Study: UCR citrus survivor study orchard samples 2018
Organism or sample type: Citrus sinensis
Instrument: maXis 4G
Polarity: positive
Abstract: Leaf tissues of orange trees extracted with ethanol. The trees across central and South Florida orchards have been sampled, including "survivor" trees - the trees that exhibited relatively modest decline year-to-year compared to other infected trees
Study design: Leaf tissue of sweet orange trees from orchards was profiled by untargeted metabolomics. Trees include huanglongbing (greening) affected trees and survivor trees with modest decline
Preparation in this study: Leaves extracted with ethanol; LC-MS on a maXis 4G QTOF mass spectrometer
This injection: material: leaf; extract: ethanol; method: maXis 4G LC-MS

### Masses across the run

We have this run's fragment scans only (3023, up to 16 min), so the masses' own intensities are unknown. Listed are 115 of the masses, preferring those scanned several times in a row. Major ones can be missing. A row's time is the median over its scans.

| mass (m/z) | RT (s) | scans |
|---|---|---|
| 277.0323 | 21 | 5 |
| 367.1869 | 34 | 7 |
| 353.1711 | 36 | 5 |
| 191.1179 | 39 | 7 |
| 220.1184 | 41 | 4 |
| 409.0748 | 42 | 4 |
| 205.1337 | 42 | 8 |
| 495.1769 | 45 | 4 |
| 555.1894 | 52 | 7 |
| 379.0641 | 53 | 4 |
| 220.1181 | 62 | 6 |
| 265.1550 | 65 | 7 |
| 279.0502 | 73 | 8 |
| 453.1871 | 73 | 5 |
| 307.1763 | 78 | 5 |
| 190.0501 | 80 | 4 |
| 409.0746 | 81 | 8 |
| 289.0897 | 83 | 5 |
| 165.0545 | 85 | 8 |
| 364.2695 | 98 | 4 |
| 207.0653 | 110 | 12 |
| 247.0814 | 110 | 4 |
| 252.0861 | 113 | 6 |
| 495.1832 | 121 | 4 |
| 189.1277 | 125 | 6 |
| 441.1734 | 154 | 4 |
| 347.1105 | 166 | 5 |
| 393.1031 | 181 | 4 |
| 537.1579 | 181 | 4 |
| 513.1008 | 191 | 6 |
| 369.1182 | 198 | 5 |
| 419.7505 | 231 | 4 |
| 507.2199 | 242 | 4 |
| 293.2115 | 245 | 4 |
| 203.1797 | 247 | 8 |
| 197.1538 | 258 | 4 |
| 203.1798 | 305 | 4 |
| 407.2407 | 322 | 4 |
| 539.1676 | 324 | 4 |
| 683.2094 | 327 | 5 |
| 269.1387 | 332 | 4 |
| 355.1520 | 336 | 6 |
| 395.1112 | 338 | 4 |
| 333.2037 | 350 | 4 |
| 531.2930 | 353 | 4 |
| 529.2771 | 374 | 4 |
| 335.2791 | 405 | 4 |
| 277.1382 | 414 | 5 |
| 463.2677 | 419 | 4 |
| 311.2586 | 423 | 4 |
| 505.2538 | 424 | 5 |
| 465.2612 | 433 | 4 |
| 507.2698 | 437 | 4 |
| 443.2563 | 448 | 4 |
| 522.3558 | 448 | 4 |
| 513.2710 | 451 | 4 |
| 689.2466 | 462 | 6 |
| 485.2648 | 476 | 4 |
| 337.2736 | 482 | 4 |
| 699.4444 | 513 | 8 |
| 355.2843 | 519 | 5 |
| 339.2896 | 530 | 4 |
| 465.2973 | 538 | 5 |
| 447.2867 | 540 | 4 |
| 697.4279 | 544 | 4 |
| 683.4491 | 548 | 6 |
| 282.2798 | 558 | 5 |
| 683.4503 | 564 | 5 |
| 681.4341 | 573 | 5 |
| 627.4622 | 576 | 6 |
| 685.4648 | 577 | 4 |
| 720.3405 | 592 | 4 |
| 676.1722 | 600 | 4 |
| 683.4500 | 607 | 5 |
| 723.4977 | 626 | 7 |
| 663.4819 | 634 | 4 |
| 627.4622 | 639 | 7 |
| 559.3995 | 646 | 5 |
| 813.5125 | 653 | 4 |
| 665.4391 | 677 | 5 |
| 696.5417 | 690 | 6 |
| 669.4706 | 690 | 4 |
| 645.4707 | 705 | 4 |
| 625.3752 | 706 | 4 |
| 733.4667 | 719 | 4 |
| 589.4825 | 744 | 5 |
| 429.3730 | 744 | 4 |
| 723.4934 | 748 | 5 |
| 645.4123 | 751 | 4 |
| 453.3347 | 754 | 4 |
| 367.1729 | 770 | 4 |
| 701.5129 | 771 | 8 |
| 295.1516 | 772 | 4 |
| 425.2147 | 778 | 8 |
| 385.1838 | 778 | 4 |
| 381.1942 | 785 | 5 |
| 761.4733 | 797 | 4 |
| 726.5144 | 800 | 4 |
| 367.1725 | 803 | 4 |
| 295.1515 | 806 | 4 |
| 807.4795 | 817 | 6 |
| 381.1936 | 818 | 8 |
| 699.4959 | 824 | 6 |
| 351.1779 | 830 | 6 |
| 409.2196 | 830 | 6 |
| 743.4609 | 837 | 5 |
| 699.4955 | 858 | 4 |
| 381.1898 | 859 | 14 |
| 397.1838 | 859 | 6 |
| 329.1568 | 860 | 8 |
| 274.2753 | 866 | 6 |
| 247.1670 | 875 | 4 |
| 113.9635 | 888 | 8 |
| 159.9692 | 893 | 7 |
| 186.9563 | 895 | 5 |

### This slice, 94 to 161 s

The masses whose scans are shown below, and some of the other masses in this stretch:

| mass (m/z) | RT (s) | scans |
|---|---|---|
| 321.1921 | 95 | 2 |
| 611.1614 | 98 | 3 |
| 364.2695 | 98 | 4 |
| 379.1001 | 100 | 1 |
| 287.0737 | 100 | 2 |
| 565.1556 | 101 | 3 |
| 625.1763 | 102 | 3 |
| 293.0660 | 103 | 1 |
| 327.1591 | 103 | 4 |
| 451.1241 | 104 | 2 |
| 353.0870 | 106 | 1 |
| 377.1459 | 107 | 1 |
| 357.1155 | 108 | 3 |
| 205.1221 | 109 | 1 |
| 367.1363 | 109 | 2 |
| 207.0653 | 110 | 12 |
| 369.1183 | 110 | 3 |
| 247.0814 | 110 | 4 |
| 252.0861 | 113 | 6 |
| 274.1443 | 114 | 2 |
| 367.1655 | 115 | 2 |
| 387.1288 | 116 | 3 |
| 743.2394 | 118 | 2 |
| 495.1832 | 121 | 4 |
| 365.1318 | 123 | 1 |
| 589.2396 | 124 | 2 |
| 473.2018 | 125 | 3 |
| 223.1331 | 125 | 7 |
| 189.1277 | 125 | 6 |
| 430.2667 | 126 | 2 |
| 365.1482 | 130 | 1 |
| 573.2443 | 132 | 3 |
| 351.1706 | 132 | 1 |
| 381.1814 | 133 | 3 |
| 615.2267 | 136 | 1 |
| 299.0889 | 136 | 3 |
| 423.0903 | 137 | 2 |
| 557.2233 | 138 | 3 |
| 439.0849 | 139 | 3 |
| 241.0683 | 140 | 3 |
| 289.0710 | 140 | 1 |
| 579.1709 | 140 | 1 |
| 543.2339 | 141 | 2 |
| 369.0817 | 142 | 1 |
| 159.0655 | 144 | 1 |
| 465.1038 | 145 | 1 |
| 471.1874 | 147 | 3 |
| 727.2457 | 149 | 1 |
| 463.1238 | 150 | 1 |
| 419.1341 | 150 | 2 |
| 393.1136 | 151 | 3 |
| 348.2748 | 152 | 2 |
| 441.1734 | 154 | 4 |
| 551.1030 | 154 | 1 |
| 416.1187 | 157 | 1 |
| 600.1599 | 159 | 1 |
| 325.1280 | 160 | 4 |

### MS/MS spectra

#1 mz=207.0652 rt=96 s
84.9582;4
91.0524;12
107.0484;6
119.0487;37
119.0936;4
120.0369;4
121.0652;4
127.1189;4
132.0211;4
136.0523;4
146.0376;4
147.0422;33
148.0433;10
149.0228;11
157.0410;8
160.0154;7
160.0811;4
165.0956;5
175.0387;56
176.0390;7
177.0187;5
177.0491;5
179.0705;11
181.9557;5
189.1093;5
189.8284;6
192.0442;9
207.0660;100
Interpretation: Ion formula C11H11O4+; adduct and structure open. A better scan would help confirm this. Estimated probability 0.98.
Fragment ions: 207.0660: C11H11O4+ precursor; 179.0705: C10H11O3+ loss of CO; 177.0187: C9H5O4+ loss of C2H6; 175.0387: C10H7O3+ loss of CH4O; 149.0228: C8H5O3+ loss of C3H6O; 121.0652: C8H9O+ loss of C3H2O3; 119.0487: C8H7O+ loss of C3H4O3; 107.0484: C7H7O+ loss of C4H4O3

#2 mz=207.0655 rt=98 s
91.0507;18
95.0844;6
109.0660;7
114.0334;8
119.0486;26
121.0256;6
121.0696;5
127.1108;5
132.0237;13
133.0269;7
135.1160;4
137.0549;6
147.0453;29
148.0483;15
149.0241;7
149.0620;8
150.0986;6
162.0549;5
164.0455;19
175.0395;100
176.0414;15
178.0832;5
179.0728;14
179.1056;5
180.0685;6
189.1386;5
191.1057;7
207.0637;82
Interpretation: Ion formula C11H11O4+; adduct and structure open. A better scan would help confirm this. Estimated probability 0.98.
Fragment ions: 207.0637: C11H11O4+ precursor; 175.0395: C10H7O3+ loss of CH4O; 149.0241: C8H5O3+ loss of C3H6O; 119.0486: C8H7O+ loss of C3H4O3

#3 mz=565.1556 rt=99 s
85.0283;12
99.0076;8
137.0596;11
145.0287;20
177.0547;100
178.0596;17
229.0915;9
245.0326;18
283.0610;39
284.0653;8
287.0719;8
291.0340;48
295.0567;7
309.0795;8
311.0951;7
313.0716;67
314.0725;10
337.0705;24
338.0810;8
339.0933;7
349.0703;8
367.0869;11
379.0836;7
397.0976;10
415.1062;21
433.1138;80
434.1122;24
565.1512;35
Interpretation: [M+H]+ of C26H28O14; a weak lead is Isovitexin 2''-O-arabinoside, O=c1cc(-c2ccc(O)cc2)oc2cc(O)c(C3OC(CO)C(O)C(O)C3OC3OCC(O)C(O)C3O)c(O)c12 or something close to it. A better scan would help confirm this. Estimated probability 0.65.
Fragment ions: 565.1512: C26H29O14+ precursor; 433.1138: C21H21O10+ loss of C5H8O4; 397.0976: C14H21O13+ loss of C12H8O; 367.0869: C13H19O12+ loss of C13H10O2; 339.0933: C12H19O11+; 337.0705: C19H13O6+; 313.0716: C17H13O6+; 291.0340: C10H11O10+; 283.0610: C16H11O5+; 229.0915: C7H17O8+; 177.0547: C10H9O3+; 145.0287: C9H5O2+; 137.0596: C8H9O2+; 99.0076: C4H3O3+; 85.0283: C4H5O2+

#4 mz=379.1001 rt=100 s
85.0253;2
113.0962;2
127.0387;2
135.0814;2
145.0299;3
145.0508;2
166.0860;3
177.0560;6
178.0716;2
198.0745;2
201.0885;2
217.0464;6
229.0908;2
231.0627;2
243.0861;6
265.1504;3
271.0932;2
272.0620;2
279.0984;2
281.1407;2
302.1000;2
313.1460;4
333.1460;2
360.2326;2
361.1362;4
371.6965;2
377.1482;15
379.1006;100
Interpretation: Likely formula C16H20O9 ([M+Na]+, ion C16H20NaO9+).

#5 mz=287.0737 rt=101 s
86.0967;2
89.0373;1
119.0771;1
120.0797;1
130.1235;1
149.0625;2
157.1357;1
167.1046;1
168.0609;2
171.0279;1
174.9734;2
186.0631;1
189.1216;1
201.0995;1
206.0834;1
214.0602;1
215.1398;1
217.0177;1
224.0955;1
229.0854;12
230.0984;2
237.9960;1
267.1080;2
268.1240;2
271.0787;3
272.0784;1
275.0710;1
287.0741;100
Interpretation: Fragments with one fitting formula: 86.0967 C5H12N+. Possible markers: 86.0967 (leucine or isoleucine immonium).

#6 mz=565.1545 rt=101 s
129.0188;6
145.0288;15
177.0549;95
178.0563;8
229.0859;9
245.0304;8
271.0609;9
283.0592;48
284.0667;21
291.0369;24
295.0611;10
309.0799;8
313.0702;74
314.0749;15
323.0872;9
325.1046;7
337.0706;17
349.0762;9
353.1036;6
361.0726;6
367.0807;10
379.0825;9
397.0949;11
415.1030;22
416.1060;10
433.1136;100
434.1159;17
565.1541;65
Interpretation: Likely formula C26H28O14 ([M+H]+, ion C26H29O14+). Estimated probability 0.95.
Fragment ions: 565.1541: C26H29O14+ precursor; 433.1136: C21H21O10+ loss of C5H8O4; 415.1030: C21H19O9+ loss of C5H10O5; 367.0807: C20H15O7+ loss of C6H14O7; 349.0762: C13H17O11+; 337.0706: C19H13O6+; 313.0702: C17H13O6+; 295.0611: C17H11O5+; 284.0667: C16H12O5+•; 283.0592: C16H11O5+; 271.0609: C15H11O5+; 229.0859: C14H13O3+; 177.0549: C10H9O3+; 145.0288: C9H5O2+; 129.0188: C5H5O4+
Ranked candidates for C26H28O14 [M+H]+: Isovitexin 2''-O-arabinoside, O=c1cc(-c2ccc(O)cc2)oc2cc(O)c(C3OC(CO)C(O)C(O)C3OC3OCC(O)C(O)C3O)c(O)c12: 0.10; O=c1cc(-c2ccc(O)cc2)oc2c(C3OC(CO)C(O)C(O)C3OC3OCC(O)C(O)C3O)c(O)cc(O)c12: 0.06; O=c1cc(-c2ccc(O)cc2)oc2c(C3OC(CO)C(O)C(O)C3OC3OC(CO)C(O)C3O)c(O)cc(O)c12: 0.04; none of these: 0.80

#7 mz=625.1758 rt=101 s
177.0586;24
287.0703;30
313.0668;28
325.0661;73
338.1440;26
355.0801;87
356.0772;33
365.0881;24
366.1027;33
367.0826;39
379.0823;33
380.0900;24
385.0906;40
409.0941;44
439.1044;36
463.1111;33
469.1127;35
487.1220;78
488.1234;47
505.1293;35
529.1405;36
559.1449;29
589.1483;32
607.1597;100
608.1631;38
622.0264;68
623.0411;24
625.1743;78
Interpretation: Ion formula C28H33O16+; adduct and structure open. A better scan would help confirm this.

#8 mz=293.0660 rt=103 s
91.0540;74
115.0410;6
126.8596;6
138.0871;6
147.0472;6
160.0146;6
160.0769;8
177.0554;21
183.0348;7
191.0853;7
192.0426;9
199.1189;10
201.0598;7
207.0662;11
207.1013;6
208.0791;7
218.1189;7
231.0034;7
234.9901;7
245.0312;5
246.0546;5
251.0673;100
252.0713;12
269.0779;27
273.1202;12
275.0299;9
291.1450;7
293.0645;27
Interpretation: Losses from the precursor: C3H2O3 to 207.0662. Fragments with one fitting formula: 91.0540 C7H7+. Possible markers: 91.0540 (benzyl or tropylium).

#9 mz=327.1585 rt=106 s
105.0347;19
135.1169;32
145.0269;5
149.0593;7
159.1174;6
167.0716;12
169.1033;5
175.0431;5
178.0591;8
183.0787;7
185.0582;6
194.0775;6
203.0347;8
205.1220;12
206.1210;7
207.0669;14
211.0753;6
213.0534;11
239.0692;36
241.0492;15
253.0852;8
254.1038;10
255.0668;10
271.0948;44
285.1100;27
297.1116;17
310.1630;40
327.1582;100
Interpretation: Tentative composition C20H23O4+.

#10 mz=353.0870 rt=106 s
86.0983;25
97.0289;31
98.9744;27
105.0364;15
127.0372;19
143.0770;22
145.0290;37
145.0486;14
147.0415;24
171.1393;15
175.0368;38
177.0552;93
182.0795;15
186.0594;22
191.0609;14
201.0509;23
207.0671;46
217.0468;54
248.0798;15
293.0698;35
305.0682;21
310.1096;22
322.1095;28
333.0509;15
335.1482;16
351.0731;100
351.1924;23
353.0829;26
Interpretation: Losses from the precursor: C6H8O6 to 177.0552. Fragments with one fitting formula: 97.0289 C5H5O2+.

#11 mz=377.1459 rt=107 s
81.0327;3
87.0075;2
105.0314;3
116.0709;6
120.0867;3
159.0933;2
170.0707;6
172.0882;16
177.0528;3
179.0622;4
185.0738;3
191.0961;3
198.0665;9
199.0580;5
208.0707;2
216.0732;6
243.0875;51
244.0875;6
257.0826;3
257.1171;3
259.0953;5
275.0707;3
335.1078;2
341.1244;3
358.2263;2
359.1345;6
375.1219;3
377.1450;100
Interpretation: Tentatively Riboflavin, Cc1cc2nc3c(=O)[nH]c(=O)nc-3n(CC(O)C(O)C(O)CO)c2cc1C (C17H20N4O6, [M+H]+). Estimated probability 0.59. Likely class: Pteridines and derivatives.
Fragment ions: 377.1450: C17H21N4O6+ precursor; 359.1345: C17H19N4O5+ loss of H2O; 341.1244: C17H17N4O4+ loss of 2 H2O; 257.0826: C16H9N4+; 244.0875: C16H10N3+; 243.0875: C12H11N4O2+ loss of C5H10O4; 216.0732: C8H12N2O5+•; 208.0707: C9H10N3O3+ loss of C8H11NO3; 199.0580: C7H9N3O4+•; 198.0665: C11H8N3O+ loss of C6H13NO5; 172.0882: C12H12O+•; 170.0707: C10H8N3+; 116.0709: C5H10NO2+; 87.0075: C3H3O3+; 81.0327: C5H5O+
Ranked candidates for C17H20N4O6 [M+H]+: Riboflavin, Cc1cc2nc3c(=O)[nH]c(=O)nc-3n(CC(O)C(O)C(O)CO)c2cc1C: 0.59; Cc1cc2nc3[nH]c(=O)n(CC(O)C(O)C(O)CO)c(=O)c3nc2cc1C: 0.08; Cc1cccc2c1nc1c(=O)n(C)c(=O)nc-1n2CC(O)C(O)C(O)CO: 0.07; Cc1cc(CC(O)C(O)C(O)CO)c2nc3[nH]c(=O)[nH]c(=O)c3nc2c1C: 0.06; Cc1cc2nc3c(=O)[nH]c(=O)[nH]c3nc2cc1CCC(O)C(O)C(O)CO: 0.06; none of these: 0.14

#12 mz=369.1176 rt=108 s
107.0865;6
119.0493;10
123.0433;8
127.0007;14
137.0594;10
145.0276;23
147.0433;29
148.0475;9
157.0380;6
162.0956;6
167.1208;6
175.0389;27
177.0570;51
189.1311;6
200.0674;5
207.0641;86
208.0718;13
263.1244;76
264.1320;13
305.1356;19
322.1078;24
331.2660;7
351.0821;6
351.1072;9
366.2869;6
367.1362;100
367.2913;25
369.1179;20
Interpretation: Tentative composition C17H21O9+.

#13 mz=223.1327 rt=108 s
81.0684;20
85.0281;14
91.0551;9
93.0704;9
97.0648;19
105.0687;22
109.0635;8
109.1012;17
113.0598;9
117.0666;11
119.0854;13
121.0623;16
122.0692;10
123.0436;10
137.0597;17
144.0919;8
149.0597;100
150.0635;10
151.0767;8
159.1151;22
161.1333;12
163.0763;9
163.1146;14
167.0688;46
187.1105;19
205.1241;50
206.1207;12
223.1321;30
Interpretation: Ion formula C13H19O3+; adduct and structure open. A better scan would help confirm this.

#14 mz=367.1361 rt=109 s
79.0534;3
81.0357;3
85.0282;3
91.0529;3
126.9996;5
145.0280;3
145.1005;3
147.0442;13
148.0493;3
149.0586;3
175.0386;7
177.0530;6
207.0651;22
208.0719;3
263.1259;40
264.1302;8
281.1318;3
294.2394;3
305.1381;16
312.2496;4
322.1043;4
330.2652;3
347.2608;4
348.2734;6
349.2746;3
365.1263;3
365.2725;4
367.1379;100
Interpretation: Tentative composition C16H24NaO8+. A better scan would help confirm this. Estimated probability 0.82.
Fragment ions: 367.1379: C16H24NaO8+ precursor; 263.1259: C13H20NaO4+ loss of C3H4O4; 207.0651: C11H11O4+; 177.0530: C8H10NaO3+ loss of C8H14O5; 175.0386: C10H7O3+; 147.0442: C9H7O2+; 145.1005: C11H13+; 145.0280: C9H5O2+; 126.9996: C3H4NaO4+; 85.0282: C4H5O2+; 79.0534: C6H7+

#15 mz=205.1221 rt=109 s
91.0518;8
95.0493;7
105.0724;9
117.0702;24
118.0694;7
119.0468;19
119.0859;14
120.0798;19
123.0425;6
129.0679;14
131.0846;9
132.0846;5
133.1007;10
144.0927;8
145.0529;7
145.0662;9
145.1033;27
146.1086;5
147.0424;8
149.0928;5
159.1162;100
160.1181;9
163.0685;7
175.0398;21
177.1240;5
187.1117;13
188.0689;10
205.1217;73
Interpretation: Losses from the precursor: H2O to 187.1117, CH2O2 to 159.1162. Formula candidates: C13H17O2+ 0.94. If C13H17O2+: peaks explained: 187.1117 C13H15O+, 159.1162 C12H15+, 133.1007 C10H13+, 131.0846 C10H11+, 119.0859 C9H11+, 117.0702 C9H9+, 95.0493 C6H7O+.

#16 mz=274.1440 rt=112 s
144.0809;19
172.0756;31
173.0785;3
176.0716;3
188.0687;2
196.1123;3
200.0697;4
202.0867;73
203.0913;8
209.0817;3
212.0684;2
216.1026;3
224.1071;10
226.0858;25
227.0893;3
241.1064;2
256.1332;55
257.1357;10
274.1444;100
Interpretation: Level 3: related to the [M+H]+ ion of Ribalinine, Cn1c2c(c(=O)c3ccccc31)CC(O)C(C)(C)O2, with +CH2 (+14.0157 Da). (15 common, 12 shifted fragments) Likely C16H19NO3, observed as [M+H]+. The formula is firmer than the structure.
Fragment ions: 274.1444: C16H20NO3+ precursor; 256.1332: C16H18NO2+ loss of H2O; 226.0858: C14H12NO2+; 224.1071: C15H14NO+; 216.1026: C13H14NO2+ loss of C3H6O; 202.0867: C12H12NO2+ loss of C4H8O; 200.0697: C12H10NO2+ loss of C4H10O; 196.1123: C14H14N+ loss of C2H6O3; 172.0756: C11H10NO+ loss of C5H10O2; 144.0809: C10H10N+ loss of C6H10O3

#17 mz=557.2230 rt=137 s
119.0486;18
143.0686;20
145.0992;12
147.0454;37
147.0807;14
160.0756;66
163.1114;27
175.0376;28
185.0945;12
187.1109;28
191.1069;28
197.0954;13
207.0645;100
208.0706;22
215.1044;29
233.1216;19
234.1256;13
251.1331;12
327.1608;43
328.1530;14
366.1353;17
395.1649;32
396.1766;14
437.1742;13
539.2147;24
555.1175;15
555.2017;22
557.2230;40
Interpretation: Fragments with one fitting formula: 163.1114 C11H15O+.

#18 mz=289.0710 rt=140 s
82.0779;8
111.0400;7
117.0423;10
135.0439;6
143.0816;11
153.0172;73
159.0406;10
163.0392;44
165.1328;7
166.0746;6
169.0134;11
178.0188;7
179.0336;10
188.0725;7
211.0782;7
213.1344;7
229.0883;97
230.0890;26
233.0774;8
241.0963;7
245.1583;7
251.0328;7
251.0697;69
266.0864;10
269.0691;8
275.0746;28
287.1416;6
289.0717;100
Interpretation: Ion formula C15H13O6+; adduct and structure open.

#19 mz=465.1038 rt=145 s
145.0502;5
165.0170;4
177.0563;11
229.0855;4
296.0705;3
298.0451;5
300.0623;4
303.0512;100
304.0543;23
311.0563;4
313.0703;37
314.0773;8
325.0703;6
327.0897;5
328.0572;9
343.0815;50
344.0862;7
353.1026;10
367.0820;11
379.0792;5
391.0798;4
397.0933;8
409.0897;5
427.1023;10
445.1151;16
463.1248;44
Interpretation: Ion formula C21H21O12+; adduct and structure open.

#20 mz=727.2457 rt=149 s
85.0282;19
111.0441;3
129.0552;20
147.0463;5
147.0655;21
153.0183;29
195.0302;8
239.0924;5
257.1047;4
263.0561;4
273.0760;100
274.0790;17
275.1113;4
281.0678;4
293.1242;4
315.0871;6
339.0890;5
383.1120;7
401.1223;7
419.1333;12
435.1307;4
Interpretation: Level 3: related to the [M+H]+ ion of Theaflavanoside II, CC1OC(OC2C(Oc3cc(O)c4c(c3)OC(c3ccc(O)cc3)CC4=O)OC(COC3OCC(O)C(O)C3O)C(O)C2O)C(O)C(O)C1O, with +CH2 (+14.0157 Da). 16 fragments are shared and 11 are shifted. That gives C33H42O18 ([M+H]+). Probably one more CH2 (methylated form or homolog); the site is not known. The formula is firmer than the structure.
Fragment ions: 419.1333: C21H23O9+; 401.1223: C21H21O8+; 383.1120: C21H19O7+; 315.0871: C17H15O6+; 275.1113: C12H19O7+; 273.0760: C15H13O5+; 153.0183: C7H5O4+; 147.0655: C6H11O4+; 129.0552: C6H9O3+; 111.0441: C6H7O2+; 85.0282: C4H5O2+

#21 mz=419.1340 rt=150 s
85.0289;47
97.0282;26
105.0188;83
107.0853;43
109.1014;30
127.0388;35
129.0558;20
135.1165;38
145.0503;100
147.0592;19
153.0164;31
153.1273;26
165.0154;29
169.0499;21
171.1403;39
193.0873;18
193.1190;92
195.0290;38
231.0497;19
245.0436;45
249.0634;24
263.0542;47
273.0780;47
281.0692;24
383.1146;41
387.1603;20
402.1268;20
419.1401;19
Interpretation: Tentative composition C21H23O9+.

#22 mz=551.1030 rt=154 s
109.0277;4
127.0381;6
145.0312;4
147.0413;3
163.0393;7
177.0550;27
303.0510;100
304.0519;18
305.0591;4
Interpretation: Formula C24H22O15, ion [M+H]+. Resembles Quercetin 3-O-malonylglucoside (O=C(O)CC(=O)OCC1OC(Oc2c(-c3ccc(O)c(O)c3)oc3cc(O)cc(O)c3c2=O)C(O)C(O)C1O) but not peak for peak; possibly an isomer. Class: Phenylpropanoids and polyketides > Flavonoids.
Fragment ions: 303.0510: C15H11O7+; 127.0381: C6H7O3+; 109.0277: C6H5O2+

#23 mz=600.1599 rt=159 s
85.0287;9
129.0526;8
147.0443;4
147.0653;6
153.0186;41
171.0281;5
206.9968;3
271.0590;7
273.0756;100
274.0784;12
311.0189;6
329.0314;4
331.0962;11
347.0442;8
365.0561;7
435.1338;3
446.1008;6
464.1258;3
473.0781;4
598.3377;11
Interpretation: Fragments with one fitting formula: 147.0653 C6H11O4+, 85.0287 C4H5O2+.

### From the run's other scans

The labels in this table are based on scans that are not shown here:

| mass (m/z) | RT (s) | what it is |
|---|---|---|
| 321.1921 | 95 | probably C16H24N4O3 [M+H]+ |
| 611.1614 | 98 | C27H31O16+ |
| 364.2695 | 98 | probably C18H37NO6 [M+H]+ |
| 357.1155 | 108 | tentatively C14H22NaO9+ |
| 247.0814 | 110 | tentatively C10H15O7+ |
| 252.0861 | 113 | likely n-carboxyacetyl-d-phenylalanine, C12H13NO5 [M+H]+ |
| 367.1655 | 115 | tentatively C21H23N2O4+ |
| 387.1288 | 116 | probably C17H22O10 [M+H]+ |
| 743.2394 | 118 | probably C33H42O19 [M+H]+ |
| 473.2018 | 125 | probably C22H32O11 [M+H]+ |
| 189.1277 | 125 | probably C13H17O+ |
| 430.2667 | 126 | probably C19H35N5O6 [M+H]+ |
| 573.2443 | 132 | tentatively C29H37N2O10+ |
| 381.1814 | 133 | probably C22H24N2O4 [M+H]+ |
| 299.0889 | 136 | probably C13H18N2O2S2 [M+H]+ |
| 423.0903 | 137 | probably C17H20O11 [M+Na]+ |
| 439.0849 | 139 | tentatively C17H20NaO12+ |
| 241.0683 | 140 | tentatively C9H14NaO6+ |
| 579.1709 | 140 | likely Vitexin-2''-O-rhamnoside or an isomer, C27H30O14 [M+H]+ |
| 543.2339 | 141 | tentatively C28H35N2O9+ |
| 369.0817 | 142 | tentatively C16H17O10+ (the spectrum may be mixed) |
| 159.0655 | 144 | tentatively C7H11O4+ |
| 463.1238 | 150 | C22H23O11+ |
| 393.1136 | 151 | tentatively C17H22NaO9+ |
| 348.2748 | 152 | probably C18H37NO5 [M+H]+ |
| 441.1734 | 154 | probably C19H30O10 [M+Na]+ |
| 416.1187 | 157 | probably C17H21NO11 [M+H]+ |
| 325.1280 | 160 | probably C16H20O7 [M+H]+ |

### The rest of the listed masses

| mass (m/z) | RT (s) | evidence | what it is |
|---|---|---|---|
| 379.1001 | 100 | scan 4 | probably C16H20O9 [M+Na]+ |
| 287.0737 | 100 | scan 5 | unlabelled |
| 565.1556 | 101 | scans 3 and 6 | tentatively Isovitexin 2''-O-arabinoside or an isomer, C26H28O14 [M+H]+ |
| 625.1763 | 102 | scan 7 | probably C28H33O16+ |
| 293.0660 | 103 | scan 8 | unlabelled |
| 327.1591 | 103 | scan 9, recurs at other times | tentatively C20H23O4+ (perhaps background, or a peak's tail) |
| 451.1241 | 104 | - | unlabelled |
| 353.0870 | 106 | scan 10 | unlabelled |
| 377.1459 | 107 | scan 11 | tentatively Riboflavin, C17H20N4O6 [M+H]+ |
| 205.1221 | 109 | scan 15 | unlabelled |
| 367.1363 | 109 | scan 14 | tentatively C16H24NaO8+ |
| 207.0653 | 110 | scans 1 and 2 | probably C11H11O4+ |
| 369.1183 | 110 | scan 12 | tentatively C17H21O9+ |
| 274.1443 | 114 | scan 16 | probably C16H19NO3 [M+H]+ |
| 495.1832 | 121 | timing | probably [M+Na]+ of the molecule that gives 473.2018 (C22H32O11) |
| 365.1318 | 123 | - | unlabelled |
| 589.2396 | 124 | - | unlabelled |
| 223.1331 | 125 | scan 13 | probably C13H19O3+ |
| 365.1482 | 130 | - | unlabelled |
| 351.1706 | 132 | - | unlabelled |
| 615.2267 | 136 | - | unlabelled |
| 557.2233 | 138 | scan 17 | unlabelled |
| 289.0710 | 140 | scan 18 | probably C15H13O6+ |
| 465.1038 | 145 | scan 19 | probably C21H21O12+ |
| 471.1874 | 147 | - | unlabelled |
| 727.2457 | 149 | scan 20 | probably C33H42O18 [M+H]+ |
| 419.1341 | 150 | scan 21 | tentatively C21H23O9+ |
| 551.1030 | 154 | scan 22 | tentatively Quercetin 3-O-malonylglucoside or an isomer, C24H22O15 [M+H]+ |
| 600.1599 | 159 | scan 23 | unlabelled |

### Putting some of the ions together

- At 125 s, 2 masses probably come from one molecule, C22H32O11: 473.2018 [M+H]+ and 495.1832 [M+Na]+.